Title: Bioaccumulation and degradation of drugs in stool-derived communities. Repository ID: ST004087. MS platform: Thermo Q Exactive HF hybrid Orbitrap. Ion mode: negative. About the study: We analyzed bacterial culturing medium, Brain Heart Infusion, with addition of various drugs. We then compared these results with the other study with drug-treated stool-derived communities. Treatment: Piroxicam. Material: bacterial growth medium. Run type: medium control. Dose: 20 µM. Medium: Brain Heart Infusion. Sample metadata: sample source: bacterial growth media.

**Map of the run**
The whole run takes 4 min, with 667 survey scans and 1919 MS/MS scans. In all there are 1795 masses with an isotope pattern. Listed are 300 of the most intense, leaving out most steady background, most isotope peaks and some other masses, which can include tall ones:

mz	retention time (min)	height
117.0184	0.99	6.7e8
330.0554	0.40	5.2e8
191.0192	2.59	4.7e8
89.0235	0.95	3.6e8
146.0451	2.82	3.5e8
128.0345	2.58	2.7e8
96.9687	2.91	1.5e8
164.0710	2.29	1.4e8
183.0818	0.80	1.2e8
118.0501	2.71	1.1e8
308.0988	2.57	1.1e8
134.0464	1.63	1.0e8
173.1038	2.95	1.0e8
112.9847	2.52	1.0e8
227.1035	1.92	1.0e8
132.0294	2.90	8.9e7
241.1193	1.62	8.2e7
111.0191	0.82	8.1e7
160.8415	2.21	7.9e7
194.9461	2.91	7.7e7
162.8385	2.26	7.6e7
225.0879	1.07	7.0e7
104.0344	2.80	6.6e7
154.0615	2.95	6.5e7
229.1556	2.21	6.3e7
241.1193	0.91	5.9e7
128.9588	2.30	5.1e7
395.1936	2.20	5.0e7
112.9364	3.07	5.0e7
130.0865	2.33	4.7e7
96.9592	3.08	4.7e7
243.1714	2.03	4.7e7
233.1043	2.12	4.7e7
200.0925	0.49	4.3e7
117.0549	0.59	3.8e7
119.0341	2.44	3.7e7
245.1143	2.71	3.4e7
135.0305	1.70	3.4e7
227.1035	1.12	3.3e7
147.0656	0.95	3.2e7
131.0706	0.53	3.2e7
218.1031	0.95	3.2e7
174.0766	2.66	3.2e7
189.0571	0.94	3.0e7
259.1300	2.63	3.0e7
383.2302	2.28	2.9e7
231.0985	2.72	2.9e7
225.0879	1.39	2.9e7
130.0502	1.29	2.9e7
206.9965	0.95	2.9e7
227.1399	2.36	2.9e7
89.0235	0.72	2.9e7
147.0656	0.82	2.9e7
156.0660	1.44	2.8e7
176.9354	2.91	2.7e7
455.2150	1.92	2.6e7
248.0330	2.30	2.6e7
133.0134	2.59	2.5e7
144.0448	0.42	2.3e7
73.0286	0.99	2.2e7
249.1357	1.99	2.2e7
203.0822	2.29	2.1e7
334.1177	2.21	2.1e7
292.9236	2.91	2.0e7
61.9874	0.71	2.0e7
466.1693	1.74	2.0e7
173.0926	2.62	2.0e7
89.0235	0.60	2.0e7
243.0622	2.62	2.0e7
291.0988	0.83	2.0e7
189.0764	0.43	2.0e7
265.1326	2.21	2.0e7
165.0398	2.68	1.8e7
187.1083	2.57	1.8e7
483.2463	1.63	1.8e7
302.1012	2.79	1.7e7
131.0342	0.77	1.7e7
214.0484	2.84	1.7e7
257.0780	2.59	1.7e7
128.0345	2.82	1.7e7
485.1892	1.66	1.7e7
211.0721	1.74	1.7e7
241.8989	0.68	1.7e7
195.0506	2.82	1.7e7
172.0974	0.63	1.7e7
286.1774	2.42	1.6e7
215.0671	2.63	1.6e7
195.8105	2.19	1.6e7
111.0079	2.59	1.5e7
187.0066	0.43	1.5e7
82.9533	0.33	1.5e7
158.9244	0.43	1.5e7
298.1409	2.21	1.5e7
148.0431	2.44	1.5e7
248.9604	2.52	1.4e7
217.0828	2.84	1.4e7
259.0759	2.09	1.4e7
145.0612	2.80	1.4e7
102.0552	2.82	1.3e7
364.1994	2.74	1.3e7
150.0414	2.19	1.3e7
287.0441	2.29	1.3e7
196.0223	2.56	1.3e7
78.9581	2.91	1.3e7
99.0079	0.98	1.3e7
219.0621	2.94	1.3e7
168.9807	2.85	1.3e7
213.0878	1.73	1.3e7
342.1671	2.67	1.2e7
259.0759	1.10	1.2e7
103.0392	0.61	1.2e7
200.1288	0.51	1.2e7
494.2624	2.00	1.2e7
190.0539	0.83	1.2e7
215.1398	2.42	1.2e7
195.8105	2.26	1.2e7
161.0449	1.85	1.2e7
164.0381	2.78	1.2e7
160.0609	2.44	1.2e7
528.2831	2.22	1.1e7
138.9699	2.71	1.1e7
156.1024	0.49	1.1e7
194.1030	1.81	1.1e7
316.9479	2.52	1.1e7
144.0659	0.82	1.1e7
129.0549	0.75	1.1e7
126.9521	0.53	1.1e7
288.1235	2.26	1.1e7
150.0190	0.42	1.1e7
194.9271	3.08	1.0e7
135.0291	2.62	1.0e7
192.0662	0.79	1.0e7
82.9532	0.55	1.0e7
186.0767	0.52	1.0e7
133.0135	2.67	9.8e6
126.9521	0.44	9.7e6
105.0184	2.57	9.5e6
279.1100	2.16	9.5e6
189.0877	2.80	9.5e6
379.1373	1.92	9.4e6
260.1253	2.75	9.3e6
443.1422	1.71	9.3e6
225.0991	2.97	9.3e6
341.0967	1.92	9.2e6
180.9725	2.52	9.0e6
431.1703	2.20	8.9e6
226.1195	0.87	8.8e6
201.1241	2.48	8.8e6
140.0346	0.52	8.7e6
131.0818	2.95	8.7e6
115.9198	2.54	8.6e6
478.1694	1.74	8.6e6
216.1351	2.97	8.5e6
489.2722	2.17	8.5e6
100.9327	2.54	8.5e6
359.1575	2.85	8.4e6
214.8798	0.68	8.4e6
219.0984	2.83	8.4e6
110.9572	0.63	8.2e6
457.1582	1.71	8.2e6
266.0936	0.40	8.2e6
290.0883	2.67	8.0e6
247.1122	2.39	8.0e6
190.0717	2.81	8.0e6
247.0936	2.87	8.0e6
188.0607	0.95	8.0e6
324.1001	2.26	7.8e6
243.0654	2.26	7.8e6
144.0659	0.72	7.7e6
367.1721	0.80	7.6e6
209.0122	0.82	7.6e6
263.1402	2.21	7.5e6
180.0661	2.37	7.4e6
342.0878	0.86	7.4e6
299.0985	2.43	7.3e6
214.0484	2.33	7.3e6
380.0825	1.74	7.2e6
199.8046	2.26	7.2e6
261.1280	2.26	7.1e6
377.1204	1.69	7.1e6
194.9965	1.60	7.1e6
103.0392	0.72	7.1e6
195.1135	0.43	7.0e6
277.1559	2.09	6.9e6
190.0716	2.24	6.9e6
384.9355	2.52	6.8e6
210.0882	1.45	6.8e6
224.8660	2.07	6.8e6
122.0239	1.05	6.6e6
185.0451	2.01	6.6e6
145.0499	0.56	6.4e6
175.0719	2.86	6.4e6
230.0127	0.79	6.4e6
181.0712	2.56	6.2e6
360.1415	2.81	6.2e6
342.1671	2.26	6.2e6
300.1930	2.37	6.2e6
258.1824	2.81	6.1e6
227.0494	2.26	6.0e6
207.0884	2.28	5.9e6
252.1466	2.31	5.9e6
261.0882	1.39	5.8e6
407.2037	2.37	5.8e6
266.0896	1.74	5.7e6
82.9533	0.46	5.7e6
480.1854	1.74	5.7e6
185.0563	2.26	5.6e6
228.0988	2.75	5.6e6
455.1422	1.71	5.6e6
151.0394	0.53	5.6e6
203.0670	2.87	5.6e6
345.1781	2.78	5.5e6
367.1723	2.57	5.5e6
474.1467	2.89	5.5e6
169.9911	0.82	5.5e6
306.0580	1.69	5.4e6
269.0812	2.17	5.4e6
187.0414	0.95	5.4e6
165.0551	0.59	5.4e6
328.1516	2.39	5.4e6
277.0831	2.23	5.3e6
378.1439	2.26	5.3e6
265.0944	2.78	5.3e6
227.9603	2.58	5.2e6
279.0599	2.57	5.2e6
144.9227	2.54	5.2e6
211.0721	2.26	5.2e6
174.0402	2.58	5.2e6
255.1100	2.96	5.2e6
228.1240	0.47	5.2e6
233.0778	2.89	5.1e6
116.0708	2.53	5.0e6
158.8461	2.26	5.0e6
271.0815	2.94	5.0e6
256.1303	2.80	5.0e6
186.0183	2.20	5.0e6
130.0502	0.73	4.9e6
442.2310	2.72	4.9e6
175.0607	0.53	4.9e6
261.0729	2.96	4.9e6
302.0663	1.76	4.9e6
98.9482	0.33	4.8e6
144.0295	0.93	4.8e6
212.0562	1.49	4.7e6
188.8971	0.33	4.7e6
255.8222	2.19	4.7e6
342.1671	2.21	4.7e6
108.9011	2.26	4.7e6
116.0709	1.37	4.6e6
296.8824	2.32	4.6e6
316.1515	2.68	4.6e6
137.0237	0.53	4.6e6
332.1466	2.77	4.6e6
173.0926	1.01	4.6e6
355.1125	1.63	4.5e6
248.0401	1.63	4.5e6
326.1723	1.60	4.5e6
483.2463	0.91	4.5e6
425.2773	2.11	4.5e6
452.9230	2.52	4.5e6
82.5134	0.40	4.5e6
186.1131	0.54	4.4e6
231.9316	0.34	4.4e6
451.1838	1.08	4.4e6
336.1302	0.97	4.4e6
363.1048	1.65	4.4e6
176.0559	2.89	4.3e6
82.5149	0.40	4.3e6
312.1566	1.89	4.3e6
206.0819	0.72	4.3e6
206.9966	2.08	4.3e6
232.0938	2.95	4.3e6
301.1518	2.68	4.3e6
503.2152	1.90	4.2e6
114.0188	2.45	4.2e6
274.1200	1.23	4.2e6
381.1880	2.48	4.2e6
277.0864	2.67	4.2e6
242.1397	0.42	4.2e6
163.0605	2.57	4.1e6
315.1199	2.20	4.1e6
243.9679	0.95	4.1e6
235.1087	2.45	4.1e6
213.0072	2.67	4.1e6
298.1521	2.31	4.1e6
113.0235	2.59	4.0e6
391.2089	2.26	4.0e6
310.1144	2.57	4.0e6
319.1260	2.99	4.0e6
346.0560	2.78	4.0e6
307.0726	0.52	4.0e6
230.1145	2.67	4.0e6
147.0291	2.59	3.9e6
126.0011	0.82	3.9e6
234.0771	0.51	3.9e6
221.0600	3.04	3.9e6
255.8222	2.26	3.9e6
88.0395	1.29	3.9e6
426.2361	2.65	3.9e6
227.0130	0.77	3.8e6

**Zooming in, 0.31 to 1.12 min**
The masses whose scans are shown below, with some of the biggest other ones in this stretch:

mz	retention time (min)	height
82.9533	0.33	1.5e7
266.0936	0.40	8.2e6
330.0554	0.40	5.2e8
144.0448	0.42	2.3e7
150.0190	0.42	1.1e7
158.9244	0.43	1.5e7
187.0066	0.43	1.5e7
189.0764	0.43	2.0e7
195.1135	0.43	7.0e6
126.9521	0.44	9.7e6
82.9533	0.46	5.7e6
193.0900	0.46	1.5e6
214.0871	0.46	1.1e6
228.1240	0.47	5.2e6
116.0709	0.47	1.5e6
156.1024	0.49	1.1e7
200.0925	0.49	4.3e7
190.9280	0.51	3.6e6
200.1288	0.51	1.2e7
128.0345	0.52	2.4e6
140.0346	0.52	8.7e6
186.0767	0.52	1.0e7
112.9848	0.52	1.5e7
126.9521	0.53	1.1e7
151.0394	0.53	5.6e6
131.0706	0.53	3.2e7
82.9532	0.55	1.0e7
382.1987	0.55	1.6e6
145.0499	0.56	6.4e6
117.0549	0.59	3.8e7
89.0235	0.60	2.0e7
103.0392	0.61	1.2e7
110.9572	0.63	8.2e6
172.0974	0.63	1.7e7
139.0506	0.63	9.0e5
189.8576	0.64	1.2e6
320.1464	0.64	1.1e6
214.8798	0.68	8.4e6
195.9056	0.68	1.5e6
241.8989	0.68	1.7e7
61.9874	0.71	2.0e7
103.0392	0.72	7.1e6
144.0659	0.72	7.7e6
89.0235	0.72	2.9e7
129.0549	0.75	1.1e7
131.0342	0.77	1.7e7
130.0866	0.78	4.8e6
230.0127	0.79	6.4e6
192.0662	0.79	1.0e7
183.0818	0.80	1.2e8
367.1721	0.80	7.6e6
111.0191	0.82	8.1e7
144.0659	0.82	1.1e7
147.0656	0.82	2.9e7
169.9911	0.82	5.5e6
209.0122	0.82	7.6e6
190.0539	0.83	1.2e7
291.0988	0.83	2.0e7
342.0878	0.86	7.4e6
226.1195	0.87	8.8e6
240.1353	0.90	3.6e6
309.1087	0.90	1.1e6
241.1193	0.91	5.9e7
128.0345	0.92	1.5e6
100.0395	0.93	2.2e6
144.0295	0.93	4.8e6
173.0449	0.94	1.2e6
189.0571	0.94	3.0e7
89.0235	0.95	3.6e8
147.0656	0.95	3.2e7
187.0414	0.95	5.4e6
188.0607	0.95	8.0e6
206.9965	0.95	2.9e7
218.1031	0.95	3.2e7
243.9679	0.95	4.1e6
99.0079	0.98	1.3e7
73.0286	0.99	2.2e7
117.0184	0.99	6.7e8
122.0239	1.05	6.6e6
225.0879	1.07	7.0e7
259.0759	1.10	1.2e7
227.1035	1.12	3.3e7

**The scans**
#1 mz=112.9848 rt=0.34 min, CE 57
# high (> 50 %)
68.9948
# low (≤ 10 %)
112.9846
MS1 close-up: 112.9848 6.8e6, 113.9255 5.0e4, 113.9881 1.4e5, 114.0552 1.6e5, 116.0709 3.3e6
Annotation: Likely Trifluoroacetic acid, O=C(O)C(F)(F)F (C2HF3O2, [M-H]-). This scan alone may not settle the call. Estimated probability 0.78.
Peak assignments:
112.9846 precursor
68.9948 CF3- (loss of CO2)
Chance of each structure for C2HF3O2 [M-H]-:
78% Trifluoroacetic acid, O=C(O)C(F)(F)F
22% something else

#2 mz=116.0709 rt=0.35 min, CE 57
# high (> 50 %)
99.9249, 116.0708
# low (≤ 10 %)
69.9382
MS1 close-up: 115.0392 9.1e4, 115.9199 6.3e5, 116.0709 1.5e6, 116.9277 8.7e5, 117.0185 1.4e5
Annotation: The ion is C5H10NO2-. This scan alone may not settle the call.

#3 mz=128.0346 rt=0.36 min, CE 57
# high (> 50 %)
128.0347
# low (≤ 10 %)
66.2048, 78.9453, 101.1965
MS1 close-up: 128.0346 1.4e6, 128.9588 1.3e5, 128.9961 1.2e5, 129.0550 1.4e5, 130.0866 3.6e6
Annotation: The ion is C5H6NO3-. This scan alone may not settle the call.

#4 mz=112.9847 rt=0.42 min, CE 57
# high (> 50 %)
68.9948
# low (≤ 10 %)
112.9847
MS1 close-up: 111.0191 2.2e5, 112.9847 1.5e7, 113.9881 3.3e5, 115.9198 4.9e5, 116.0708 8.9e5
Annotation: Likely Trifluoroacetic acid, O=C(O)C(F)(F)F (C2HF3O2, [M-H]-). Estimated probability 0.77. Likely class: Carboxylic acids and derivatives. This scan alone may not settle the call.
Peak assignments:
112.9847 precursor
68.9948 CF3- (loss of CO2)
Chance of each structure for C2HF3O2 [M-H]-:
77% Trifluoroacetic acid, O=C(O)C(F)(F)F
23% something else

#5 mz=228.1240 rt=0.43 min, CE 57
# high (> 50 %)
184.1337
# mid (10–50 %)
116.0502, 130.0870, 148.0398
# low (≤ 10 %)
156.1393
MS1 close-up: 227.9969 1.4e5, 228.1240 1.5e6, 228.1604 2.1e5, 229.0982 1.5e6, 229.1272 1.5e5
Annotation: C11H18NO4-; most likely C11H19NO4 as [M-H]-. No structure assigned. Estimated probability 0.97. Likely class: Carboxylic acids and derivatives.
Peak assignments:
184.1337 C10H18NO2- (loss of CO2)
156.1393 C9H18NO- (loss of C2O3)
148.0398 C8H6NO2-
130.0870 C6H12NO2- (loss of C5H6O2)
116.0502 C8H6N-

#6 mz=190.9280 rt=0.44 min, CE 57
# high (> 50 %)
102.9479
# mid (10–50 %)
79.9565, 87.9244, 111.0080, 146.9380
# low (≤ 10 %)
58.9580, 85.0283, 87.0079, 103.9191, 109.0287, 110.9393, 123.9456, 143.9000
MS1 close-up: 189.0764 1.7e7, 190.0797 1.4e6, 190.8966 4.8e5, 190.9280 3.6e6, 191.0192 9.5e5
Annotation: Likely inorganic or metal-containing ion. Estimated probability 0.80.

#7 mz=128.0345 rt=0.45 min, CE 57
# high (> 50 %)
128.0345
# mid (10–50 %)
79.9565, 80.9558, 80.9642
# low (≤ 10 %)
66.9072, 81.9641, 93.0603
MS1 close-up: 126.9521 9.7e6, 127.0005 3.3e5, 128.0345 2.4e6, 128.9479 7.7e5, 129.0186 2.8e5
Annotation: Ion formula probably C5H6NO3-.

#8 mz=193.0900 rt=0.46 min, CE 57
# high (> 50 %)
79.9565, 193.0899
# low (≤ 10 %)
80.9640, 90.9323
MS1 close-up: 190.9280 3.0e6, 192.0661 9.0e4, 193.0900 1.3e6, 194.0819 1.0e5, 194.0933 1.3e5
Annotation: [M-H]- of C8H18O3S; best candidate, uncertain: octane-1-sulfonic acid, CCCCCCCCS(=O)(=O)O. Estimated probability 0.66. Likely class: Organic sulfonic acids and derivatives.
Chance of each structure for C8H18O3S [M-H]-:
66% octane-1-sulfonic acid, CCCCCCCCS(=O)(=O)O
34% something else

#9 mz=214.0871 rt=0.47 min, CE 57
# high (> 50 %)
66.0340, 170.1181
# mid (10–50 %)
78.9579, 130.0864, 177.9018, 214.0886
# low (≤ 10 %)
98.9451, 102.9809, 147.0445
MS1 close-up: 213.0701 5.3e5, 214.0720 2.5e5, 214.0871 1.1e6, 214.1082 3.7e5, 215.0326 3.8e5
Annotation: Likely 3-phenyl-2-pyrrolylpropanoic acid, O=C(O)C(Cc1ccccc1)n1cccc1 (C13H13NO2, [M-H]-).

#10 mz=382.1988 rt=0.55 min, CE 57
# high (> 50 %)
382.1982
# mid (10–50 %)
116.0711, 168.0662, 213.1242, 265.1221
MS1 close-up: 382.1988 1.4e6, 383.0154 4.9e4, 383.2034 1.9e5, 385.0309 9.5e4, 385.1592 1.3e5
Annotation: The ion is C18H28N3O6-. Estimated probability 1.00.
Peak assignments:
382.1982 precursor
213.1242 C10H17N2O3-
168.0662 C8H10NO3-
116.0711 C5H10NO2-

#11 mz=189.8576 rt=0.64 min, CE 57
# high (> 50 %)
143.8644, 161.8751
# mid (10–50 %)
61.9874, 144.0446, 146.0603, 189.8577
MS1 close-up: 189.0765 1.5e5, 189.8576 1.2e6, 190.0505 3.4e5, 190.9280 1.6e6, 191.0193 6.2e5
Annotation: Likely inorganic or metal-containing ion. This scan alone may not settle the call. Estimated probability 0.78.

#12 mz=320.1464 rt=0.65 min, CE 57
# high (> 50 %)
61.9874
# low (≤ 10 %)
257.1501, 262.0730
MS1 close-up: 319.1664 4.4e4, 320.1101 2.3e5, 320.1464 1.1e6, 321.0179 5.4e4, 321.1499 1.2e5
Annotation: Ion formula probably C12H22N3O7-. Estimated probability 0.52.

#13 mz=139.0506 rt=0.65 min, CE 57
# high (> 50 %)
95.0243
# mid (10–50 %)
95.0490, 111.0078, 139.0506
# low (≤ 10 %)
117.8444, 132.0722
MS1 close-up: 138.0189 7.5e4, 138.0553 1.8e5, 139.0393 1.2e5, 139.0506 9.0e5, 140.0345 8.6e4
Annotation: C6H7N2O2-; most likely C6H8N2O2 as [M-H]-. No structure assigned. This scan alone may not settle the call. Estimated probability 0.84.
Peak assignments:
139.0506 precursor
95.0243 C4H3N2O- (loss of C2H4O)

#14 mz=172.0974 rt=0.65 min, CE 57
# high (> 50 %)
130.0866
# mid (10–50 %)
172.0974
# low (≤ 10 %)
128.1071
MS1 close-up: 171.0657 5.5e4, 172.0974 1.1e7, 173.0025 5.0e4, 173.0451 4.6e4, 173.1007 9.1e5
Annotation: Tentatively N-acetyl-l-leucine, CC(=O)NC(CC(C)C)C(=O)O or a related isomer (C8H15NO3, [M-H]-). Estimated probability 0.52. Likely class: Carboxylic acids and derivatives.
Peak assignments:
172.0974 precursor
130.0866 C6H12NO2- (loss of C2H2O)

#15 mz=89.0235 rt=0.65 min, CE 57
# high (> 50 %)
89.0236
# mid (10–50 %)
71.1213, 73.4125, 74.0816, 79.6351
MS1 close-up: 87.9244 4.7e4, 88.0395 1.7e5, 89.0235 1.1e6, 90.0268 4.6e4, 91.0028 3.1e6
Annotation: Ion formula probably C3H5O3-. May be an in-source fragment.

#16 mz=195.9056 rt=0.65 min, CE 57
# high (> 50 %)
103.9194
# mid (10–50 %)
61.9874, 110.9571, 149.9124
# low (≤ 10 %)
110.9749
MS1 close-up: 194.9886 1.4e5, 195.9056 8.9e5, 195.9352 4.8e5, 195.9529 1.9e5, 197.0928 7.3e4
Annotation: Likely inorganic or metal-containing ion. Estimated probability 0.80.

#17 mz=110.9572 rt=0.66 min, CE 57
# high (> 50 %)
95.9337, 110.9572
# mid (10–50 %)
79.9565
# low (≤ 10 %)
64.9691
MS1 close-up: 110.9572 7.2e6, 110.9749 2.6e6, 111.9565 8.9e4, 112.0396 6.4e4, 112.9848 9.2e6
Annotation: [M-H]- of CH4O2S2; best candidate, uncertain: (sulfanylsulfonyl)methane, CS(=O)(=O)S. Estimated probability 0.53. Likely class: Sulfonyls.
Chance of each structure for CH4O2S2 [M-H]-:
53% (sulfanylsulfonyl)methane, CS(=O)(=O)S
14% sulfinosulfanylmethane, CSS(=O)O
33% something else

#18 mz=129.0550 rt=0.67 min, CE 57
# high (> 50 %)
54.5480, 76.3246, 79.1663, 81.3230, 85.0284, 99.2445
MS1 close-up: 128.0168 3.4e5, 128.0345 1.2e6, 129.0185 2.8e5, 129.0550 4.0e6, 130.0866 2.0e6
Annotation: The ion is C6H9O3-. This scan alone may not settle the call. Some main peaks are unassigned, so the spectrum may be mixed.

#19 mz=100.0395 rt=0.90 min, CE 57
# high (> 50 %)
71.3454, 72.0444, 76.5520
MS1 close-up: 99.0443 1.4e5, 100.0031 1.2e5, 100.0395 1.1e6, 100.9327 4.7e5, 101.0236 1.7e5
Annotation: Ion formula probably C4H6NO2-. May be an in-source fragment.

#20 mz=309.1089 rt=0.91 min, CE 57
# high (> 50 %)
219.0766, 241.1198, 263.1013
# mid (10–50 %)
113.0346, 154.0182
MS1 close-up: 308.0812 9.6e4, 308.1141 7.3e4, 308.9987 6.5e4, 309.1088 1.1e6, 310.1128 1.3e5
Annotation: Ion formula probably C14H17N2O6-. Estimated probability 0.87.
Peak assignments:
263.1013 C13H15N2O4- (loss of CH2O2)
219.0766 C11H11N2O3- (loss of C3H6O3)
113.0346 C4H5N2O2-

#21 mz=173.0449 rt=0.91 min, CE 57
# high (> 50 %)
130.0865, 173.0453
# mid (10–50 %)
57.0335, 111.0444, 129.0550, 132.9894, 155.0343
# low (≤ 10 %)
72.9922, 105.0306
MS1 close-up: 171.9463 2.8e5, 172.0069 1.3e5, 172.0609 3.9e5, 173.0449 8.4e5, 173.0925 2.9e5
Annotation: The ion is C7H9O5-.

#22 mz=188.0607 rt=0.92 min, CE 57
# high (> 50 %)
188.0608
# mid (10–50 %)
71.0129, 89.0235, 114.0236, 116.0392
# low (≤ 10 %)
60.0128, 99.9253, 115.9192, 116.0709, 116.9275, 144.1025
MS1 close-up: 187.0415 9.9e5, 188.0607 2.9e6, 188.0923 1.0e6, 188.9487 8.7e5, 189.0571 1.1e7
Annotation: No annotation.

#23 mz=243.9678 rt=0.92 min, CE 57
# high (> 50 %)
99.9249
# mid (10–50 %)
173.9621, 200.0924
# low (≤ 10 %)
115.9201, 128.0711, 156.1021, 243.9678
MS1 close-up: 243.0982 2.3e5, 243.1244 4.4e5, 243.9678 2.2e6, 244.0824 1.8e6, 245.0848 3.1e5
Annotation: Likely inorganic or metal-containing ion. Estimated probability 0.80.

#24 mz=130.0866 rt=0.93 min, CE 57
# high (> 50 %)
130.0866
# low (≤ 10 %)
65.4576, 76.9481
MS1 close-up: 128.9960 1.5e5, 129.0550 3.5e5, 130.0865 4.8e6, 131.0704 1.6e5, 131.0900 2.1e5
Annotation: Ion formula probably C6H12NO2-. This scan alone may not settle the call.

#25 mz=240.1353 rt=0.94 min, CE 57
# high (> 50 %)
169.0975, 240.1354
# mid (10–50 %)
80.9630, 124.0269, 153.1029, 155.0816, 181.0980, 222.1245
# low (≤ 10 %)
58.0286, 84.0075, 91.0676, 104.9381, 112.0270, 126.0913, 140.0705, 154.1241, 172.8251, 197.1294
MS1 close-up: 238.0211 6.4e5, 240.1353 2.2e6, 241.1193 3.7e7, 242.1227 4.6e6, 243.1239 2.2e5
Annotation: Tentatively CC(C)CC1NC(=O)C(CCC(N)=O)NC1=O or a related isomer (C11H19N3O3, [M-H]-). Estimated probability 0.51. Likely class: Carboxylic acids and derivatives.
Peak assignments:
240.1354 precursor
222.1245 C11H16N3O2- (loss of H2O)
197.1294 C10H17N2O2- (loss of HNCO)
181.0980 C9H13N2O2- (loss of C2H5NO)
169.0975 C8H13N2O2- (loss of C3H5NO)
155.0816 C7H11N2O2- (loss of C4H7NO)
154.1241 C9H16NO- (loss of C2H2N2O2)
153.1029 C8H13N2O- (loss of C3H5NO2)
140.0705 C7H10NO2-
126.0913 C7H12NO-
84.0075 C3H2NO2-
58.0286 C2H4NO-

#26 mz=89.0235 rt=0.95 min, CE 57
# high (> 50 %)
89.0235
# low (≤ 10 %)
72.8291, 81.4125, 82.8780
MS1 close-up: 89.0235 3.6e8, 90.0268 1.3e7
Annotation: The ion is C3H5O3-. This scan alone may not settle the call.

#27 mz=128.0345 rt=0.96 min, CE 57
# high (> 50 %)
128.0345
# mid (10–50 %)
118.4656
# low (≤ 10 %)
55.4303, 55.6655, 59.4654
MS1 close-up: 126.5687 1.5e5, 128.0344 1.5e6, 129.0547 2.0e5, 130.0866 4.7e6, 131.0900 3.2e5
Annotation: Ion formula probably C5H6NO3-. May be an in-source fragment.

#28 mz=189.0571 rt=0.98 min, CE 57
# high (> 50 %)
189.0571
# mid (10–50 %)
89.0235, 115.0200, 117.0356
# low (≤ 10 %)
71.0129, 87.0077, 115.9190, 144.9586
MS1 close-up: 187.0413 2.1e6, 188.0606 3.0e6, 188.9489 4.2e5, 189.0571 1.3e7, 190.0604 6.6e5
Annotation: By mass alone: 89.0235 C3H5O3-, 71.0129 C3H3O2-. Possible markers: 89.0235 (lactate).

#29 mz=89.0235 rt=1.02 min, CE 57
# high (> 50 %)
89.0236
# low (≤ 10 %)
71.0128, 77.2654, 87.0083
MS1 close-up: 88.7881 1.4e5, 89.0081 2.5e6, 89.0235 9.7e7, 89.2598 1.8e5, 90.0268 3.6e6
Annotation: The ion is C3H5O3-. This scan alone may not settle the call.

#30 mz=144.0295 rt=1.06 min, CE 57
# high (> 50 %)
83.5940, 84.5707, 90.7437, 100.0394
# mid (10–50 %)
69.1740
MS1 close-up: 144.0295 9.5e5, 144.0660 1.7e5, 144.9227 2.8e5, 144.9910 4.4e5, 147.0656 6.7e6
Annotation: The ion is C5H6NO4-. This scan alone may not settle the call. Some main peaks are unassigned, so the spectrum may be mixed.

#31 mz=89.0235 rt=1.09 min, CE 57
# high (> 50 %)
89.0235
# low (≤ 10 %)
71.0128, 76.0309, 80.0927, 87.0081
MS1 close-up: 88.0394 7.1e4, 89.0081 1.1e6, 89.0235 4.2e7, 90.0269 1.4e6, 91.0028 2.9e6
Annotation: Ion formula probably C3H5O3-. May be an in-source fragment.

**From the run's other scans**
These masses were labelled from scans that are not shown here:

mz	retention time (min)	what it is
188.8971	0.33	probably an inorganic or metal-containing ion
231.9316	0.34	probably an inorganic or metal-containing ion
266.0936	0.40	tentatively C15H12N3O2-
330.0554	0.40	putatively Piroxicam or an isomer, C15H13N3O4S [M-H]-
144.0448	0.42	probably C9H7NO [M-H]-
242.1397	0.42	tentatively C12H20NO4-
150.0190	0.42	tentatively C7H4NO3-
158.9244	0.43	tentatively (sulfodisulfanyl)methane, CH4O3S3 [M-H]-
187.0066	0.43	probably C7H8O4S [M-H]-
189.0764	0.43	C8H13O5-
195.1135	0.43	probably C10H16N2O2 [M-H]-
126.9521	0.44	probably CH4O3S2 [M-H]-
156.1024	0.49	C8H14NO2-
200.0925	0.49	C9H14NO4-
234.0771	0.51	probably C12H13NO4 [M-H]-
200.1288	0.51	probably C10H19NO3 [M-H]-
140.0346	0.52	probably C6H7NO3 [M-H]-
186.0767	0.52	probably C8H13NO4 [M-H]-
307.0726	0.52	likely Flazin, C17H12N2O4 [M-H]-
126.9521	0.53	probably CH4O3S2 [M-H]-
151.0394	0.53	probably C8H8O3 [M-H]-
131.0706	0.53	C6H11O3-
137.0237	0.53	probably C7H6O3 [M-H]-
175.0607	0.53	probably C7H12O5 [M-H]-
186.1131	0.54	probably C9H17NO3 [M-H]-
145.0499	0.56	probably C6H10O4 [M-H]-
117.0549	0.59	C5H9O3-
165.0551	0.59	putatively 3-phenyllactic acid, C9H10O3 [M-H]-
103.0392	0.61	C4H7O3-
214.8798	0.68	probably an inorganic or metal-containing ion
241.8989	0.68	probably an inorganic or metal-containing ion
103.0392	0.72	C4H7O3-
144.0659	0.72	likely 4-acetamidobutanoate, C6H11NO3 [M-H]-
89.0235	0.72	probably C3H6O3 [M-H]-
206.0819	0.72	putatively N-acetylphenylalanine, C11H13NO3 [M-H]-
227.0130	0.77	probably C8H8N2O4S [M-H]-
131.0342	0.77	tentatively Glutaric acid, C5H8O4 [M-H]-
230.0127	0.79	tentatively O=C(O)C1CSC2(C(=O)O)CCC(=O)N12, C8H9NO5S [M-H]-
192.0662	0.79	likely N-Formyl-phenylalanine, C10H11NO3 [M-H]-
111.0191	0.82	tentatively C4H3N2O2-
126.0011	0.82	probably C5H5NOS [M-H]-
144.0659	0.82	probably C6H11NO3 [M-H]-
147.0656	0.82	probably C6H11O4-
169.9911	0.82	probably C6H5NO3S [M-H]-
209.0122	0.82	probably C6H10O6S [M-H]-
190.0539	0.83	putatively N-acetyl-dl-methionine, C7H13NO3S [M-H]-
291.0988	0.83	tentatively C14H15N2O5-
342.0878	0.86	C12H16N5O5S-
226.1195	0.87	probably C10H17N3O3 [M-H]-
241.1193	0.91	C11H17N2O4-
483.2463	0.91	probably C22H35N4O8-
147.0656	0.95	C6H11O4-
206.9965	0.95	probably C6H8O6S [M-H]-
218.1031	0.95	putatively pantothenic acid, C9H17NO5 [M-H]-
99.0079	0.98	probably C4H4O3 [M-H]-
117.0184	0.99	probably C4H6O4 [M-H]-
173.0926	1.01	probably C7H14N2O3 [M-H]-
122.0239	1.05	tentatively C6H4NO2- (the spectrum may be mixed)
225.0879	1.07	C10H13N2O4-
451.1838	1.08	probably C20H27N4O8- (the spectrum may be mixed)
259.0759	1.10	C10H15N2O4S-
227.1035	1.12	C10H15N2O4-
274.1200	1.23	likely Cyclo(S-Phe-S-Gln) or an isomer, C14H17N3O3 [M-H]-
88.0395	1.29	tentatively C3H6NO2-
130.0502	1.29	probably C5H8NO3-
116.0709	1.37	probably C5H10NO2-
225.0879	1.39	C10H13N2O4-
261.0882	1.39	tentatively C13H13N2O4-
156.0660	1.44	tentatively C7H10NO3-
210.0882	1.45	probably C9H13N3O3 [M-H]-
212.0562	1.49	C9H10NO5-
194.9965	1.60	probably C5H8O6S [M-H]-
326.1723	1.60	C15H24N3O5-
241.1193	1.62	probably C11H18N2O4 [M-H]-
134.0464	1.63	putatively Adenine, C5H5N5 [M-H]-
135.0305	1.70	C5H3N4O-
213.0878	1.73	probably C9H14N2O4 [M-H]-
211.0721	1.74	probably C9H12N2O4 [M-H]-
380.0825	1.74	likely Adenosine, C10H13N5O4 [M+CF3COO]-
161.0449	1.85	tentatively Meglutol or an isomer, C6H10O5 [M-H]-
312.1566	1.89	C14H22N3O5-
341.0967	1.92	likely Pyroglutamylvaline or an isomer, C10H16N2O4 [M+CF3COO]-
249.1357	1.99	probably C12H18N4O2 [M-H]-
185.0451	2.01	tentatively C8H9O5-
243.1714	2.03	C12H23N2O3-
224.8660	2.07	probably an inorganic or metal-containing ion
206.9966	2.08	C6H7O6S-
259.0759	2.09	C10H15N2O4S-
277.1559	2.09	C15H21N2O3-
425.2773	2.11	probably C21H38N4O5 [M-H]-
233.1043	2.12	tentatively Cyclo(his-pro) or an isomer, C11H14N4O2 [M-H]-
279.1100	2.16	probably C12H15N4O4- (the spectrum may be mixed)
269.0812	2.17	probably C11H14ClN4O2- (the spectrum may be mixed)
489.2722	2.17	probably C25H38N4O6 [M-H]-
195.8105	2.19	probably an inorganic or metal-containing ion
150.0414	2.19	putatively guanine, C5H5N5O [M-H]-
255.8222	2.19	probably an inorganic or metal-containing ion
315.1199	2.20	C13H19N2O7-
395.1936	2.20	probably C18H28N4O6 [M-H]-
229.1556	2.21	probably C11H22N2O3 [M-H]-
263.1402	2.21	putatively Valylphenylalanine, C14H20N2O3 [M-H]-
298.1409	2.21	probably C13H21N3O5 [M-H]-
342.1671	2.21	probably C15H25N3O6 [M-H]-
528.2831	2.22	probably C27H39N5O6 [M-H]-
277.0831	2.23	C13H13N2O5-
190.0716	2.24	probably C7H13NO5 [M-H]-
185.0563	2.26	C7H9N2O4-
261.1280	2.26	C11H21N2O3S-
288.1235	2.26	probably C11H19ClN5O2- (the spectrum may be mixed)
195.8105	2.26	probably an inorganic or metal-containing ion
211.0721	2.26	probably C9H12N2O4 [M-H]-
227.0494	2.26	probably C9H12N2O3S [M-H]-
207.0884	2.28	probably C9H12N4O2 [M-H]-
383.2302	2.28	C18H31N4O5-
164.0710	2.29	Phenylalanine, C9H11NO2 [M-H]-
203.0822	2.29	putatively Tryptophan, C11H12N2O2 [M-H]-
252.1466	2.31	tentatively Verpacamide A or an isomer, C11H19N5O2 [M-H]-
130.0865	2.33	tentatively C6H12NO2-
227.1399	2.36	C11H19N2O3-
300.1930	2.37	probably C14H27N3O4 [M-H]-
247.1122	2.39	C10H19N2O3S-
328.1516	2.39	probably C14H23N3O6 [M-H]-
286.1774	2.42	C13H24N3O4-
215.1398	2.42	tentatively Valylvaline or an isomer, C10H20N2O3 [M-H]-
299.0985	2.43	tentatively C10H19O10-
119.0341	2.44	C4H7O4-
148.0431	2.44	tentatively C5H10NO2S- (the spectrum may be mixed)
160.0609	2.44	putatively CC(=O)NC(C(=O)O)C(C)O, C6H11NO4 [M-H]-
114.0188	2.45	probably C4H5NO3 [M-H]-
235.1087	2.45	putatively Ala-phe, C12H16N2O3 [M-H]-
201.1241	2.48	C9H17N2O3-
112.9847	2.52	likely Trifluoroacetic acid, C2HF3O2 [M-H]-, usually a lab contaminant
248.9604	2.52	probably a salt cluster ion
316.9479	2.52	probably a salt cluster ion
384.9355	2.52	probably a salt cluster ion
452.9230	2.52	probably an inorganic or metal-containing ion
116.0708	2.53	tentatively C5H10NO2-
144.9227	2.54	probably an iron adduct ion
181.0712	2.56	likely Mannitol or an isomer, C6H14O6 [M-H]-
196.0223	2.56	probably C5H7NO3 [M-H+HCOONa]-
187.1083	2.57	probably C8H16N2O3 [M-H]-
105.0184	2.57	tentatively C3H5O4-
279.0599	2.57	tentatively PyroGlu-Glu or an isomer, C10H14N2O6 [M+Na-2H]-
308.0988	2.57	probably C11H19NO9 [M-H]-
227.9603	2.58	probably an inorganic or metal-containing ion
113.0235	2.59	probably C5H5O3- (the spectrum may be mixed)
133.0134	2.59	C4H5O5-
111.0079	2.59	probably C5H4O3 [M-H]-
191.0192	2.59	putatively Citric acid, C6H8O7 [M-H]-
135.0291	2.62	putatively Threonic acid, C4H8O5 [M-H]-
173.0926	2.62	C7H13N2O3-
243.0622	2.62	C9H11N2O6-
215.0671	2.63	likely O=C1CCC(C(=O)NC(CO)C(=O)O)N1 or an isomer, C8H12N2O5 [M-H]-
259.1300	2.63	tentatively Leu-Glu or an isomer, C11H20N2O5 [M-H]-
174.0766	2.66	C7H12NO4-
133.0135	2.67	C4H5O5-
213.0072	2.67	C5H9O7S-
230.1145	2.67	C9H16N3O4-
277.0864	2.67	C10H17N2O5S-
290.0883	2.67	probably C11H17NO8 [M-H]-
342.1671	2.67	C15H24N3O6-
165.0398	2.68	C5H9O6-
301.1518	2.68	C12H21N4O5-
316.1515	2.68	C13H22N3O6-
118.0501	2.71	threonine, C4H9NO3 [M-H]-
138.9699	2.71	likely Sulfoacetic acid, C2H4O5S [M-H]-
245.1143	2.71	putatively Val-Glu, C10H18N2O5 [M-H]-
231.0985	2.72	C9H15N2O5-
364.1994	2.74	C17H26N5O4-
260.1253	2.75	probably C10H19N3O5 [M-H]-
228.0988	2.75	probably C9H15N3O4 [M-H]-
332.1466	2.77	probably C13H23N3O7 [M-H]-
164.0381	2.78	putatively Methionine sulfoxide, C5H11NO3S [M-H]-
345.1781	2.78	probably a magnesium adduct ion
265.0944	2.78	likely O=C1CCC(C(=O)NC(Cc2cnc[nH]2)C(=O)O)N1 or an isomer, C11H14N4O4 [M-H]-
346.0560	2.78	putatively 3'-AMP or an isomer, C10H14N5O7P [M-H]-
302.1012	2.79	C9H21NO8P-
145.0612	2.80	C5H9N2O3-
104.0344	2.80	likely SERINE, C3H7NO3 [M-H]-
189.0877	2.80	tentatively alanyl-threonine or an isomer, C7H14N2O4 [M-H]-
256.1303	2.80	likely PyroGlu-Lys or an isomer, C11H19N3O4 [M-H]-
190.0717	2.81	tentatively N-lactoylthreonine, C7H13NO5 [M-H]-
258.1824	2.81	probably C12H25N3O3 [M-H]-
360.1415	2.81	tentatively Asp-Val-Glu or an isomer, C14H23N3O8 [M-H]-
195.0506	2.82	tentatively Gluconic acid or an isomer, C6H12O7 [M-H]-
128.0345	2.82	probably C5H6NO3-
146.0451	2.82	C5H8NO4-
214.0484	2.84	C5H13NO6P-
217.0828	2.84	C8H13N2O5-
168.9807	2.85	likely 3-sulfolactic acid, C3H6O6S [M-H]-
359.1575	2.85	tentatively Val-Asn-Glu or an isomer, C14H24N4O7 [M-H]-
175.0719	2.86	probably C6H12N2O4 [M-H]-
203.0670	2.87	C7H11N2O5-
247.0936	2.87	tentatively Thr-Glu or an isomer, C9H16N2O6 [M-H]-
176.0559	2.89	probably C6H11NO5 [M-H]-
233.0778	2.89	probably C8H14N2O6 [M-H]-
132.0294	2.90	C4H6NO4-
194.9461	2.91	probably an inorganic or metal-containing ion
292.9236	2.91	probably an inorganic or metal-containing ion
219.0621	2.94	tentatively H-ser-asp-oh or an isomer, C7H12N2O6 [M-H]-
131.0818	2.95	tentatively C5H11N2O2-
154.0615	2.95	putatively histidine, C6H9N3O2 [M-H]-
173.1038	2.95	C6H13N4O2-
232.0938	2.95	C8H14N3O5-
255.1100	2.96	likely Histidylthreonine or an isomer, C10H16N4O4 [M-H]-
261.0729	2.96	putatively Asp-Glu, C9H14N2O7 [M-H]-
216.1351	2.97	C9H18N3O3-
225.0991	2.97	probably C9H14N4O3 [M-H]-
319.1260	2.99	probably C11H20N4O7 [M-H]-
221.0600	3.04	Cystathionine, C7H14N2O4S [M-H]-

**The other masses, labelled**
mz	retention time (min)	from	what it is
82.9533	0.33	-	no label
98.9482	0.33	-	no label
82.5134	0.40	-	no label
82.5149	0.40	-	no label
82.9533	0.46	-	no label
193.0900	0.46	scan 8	tentatively octane-1-sulfonic acid, C8H18O3S [M-H]-, usually a lab contaminant
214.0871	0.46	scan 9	likely 3-phenyl-2-pyrrolylpropanoic acid, C13H13NO2 [M-H]-
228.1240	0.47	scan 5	probably C11H19NO4 [M-H]-
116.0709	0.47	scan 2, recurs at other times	probably C5H10NO2- (perhaps background, or a peak's tail)
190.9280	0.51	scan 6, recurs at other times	probably an inorganic or metal-containing ion (perhaps background, or a peak's tail)
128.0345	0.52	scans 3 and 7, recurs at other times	probably C5H6NO3- (perhaps background, or a peak's tail)
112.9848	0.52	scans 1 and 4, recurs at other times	likely Trifluoroacetic acid, C2HF3O2 [M-H]-, usually a lab contaminant (perhaps background, or a peak's tail)
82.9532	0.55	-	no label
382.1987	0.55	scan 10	C18H28N3O6-
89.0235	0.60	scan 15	tentatively C3H5O3-
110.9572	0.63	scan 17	tentatively (sulfanylsulfonyl)methane, CH4O2S2 [M-H]-
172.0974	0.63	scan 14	tentatively N-acetyl-l-leucine or an isomer, C8H15NO3 [M-H]-
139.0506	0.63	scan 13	probably C6H8N2O2 [M-H]-
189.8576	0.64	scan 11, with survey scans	probably an isotope peak of 187.8605
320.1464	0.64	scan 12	tentatively C12H22N3O7-
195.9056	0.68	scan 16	probably an inorganic or metal-containing ion
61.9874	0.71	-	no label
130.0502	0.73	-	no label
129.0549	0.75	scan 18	probably C6H9O3- (the spectrum may be mixed)
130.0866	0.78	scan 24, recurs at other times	tentatively C6H12NO2- (perhaps background, or a peak's tail)
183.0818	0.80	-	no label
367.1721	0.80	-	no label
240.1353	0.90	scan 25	tentatively CC(C)CC1NC(=O)C(CCC(N)=O)NC1=O or an isomer, C11H19N3O3 [M-H]-
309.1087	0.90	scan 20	tentatively C14H17N2O6-
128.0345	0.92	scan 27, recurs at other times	tentatively C5H6NO3- (perhaps background, or a peak's tail)
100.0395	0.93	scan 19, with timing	C4H6NO2-, probably an in-source fragment of the molecule that gives 144.0295 (C5H6NO4-)
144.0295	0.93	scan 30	probably C5H6NO4- (the spectrum may be mixed)
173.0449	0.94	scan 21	probably C7H9O5-
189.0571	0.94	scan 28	no label
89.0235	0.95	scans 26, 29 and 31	probably C3H5O3-
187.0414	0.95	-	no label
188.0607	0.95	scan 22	no label
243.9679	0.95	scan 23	probably an inorganic or metal-containing ion
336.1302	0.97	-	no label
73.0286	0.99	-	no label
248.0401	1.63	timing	probably [M+CF3COO]- of the molecule that gives 134.0464 (putatively Adenine)
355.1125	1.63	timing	probably [M+CF3COO]- of the molecule that gives 241.1193 (C11H18N2O4)
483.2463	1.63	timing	probably [2M-H]- of the molecule that gives 241.1193 (C11H18N2O4)
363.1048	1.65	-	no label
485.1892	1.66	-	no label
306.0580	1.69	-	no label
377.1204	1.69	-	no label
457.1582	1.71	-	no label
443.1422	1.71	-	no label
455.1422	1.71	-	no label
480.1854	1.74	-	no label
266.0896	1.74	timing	probably [M-H]- of the molecule that gives 380.0825 (likely Adenosine)
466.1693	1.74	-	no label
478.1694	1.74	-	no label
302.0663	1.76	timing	probably [M+Cl]- of the molecule that gives 380.0825 (likely Adenosine)
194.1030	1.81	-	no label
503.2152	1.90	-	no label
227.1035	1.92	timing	probably [M-H]- of the molecule that gives 341.0967 (likely Pyroglutamylvaline or an isomer)
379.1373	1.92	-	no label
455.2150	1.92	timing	probably [2M-H]- of the molecule that gives 341.0967 (likely Pyroglutamylvaline or an isomer)
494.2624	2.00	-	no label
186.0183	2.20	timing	probably [M+Cl]- of the molecule that gives 150.0414 (putatively guanine)
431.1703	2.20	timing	probably [M+Cl]- of the molecule that gives 395.1936 (C18H28N4O6)
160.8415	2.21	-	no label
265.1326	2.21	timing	probably [M+Cl]- of the molecule that gives 229.1556 (C11H22N2O3)
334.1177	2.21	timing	probably [M+Cl]- of the molecule that gives 298.1409 (C13H21N3O5)
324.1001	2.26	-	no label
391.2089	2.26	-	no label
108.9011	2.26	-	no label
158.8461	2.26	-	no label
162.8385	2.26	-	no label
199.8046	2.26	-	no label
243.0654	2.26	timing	probably [M+Cl]- of the molecule that gives 207.0884 (C9H12N4O2)
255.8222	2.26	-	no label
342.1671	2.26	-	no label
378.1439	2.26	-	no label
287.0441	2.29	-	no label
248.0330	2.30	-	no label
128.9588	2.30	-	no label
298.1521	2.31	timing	probably [M+HCOO]- of the molecule that gives 252.1466 (tentatively Verpacamide A or an isomer)
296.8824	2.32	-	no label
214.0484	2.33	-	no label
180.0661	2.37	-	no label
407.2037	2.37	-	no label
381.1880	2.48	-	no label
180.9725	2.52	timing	probably [M-H+HCOONa]- of the molecule that gives 112.9847 (likely Trifluoroacetic acid), usually a lab contaminant
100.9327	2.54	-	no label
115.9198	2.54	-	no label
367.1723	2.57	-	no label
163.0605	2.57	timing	probably [M-H-H2O]- of the molecule that gives 181.0712 (likely Mannitol or an isomer)
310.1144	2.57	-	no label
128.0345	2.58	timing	probably [M-H]- of the molecule that gives 196.0223 (C5H7NO3)
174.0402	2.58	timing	probably [M+HCOO]- of the molecule that gives 196.0223 (C5H7NO3)
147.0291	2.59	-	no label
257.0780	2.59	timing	probably [M-H]- of the molecule that gives 279.0599 (tentatively PyroGlu-Glu or an isomer)
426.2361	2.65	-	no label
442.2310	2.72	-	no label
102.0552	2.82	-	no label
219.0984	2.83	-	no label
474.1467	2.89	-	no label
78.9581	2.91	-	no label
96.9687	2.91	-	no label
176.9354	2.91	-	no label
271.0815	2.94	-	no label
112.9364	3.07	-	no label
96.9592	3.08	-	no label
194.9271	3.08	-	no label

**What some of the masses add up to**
- At 1.62 min, 3 masses probably come from one molecule, C11H18N2O4: 241.1193 [M-H]-, 355.1125 [M+CF3COO]- and 483.2463 [2M-H]-.
- At 1.63 min, 2 masses probably come from one molecule, putatively Adenine (C5H5N5): 134.0464 [M-H]- and 248.0401 [M+CF3COO]-.
- At 1.74 min, 3 masses probably come from one molecule, likely Adenosine (C10H13N5O4): 380.0825 [M+CF3COO]-, 266.0896 [M-H]- and 302.0663 [M+Cl]-.
- At 1.92 min, 3 masses probably come from one molecule, likely Pyroglutamylvaline or an isomer (C10H16N2O4): 341.0967 [M+CF3COO]-, 227.1035 [M-H]- and 455.2150 [2M-H]-.
- At 2.19 min, 2 masses probably come from one molecule, putatively guanine (C5H5N5O): 150.0414 [M-H]- and 186.0183 [M+Cl]-.
- At 2.20 min, 2 masses probably come from one molecule, C18H28N4O6: 395.1936 [M-H]- and 431.1703 [M+Cl]-.
- At 2.21 min, 2 masses probably come from one molecule, C11H22N2O3: 229.1556 [M-H]- and 265.1326 [M+Cl]-.
- At 2.21 min, 2 masses probably come from one molecule, C13H21N3O5: 298.1409 [M-H]- and 334.1177 [M+Cl]-.
- At 2.28 min, 2 masses probably come from one molecule, C9H12N4O2: 207.0884 [M-H]- and 243.0654 [M+Cl]-.
- At 2.31 min, 2 masses probably come from one molecule, tentatively Verpacamide A or an isomer (C11H19N5O2): 252.1466 [M-H]- and 298.1521 [M+HCOO]-.
- At 2.52 min, 2 masses probably come from one molecule, likely Trifluoroacetic acid (C2HF3O2), usually a lab contaminant: 112.9847 [M-H]- and 180.9725 [M-H+HCOONa]-.
- At 2.56 min, 2 masses probably come from one molecule, likely Mannitol or an isomer (C6H14O6): 181.0712 [M-H]- and 163.0605 [M-H-H2O]-.
- At 2.56 min, 3 masses probably come from one molecule, C5H7NO3: 196.0223 [M-H+HCOONa]-, 128.0345 [M-H]- and 174.0402 [M+HCOO]-.
- At 2.57 min, 2 masses probably come from one molecule, tentatively PyroGlu-Glu or an isomer (C10H14N2O6): 279.0599 [M+Na-2H]- and 257.0780 [M-H]-.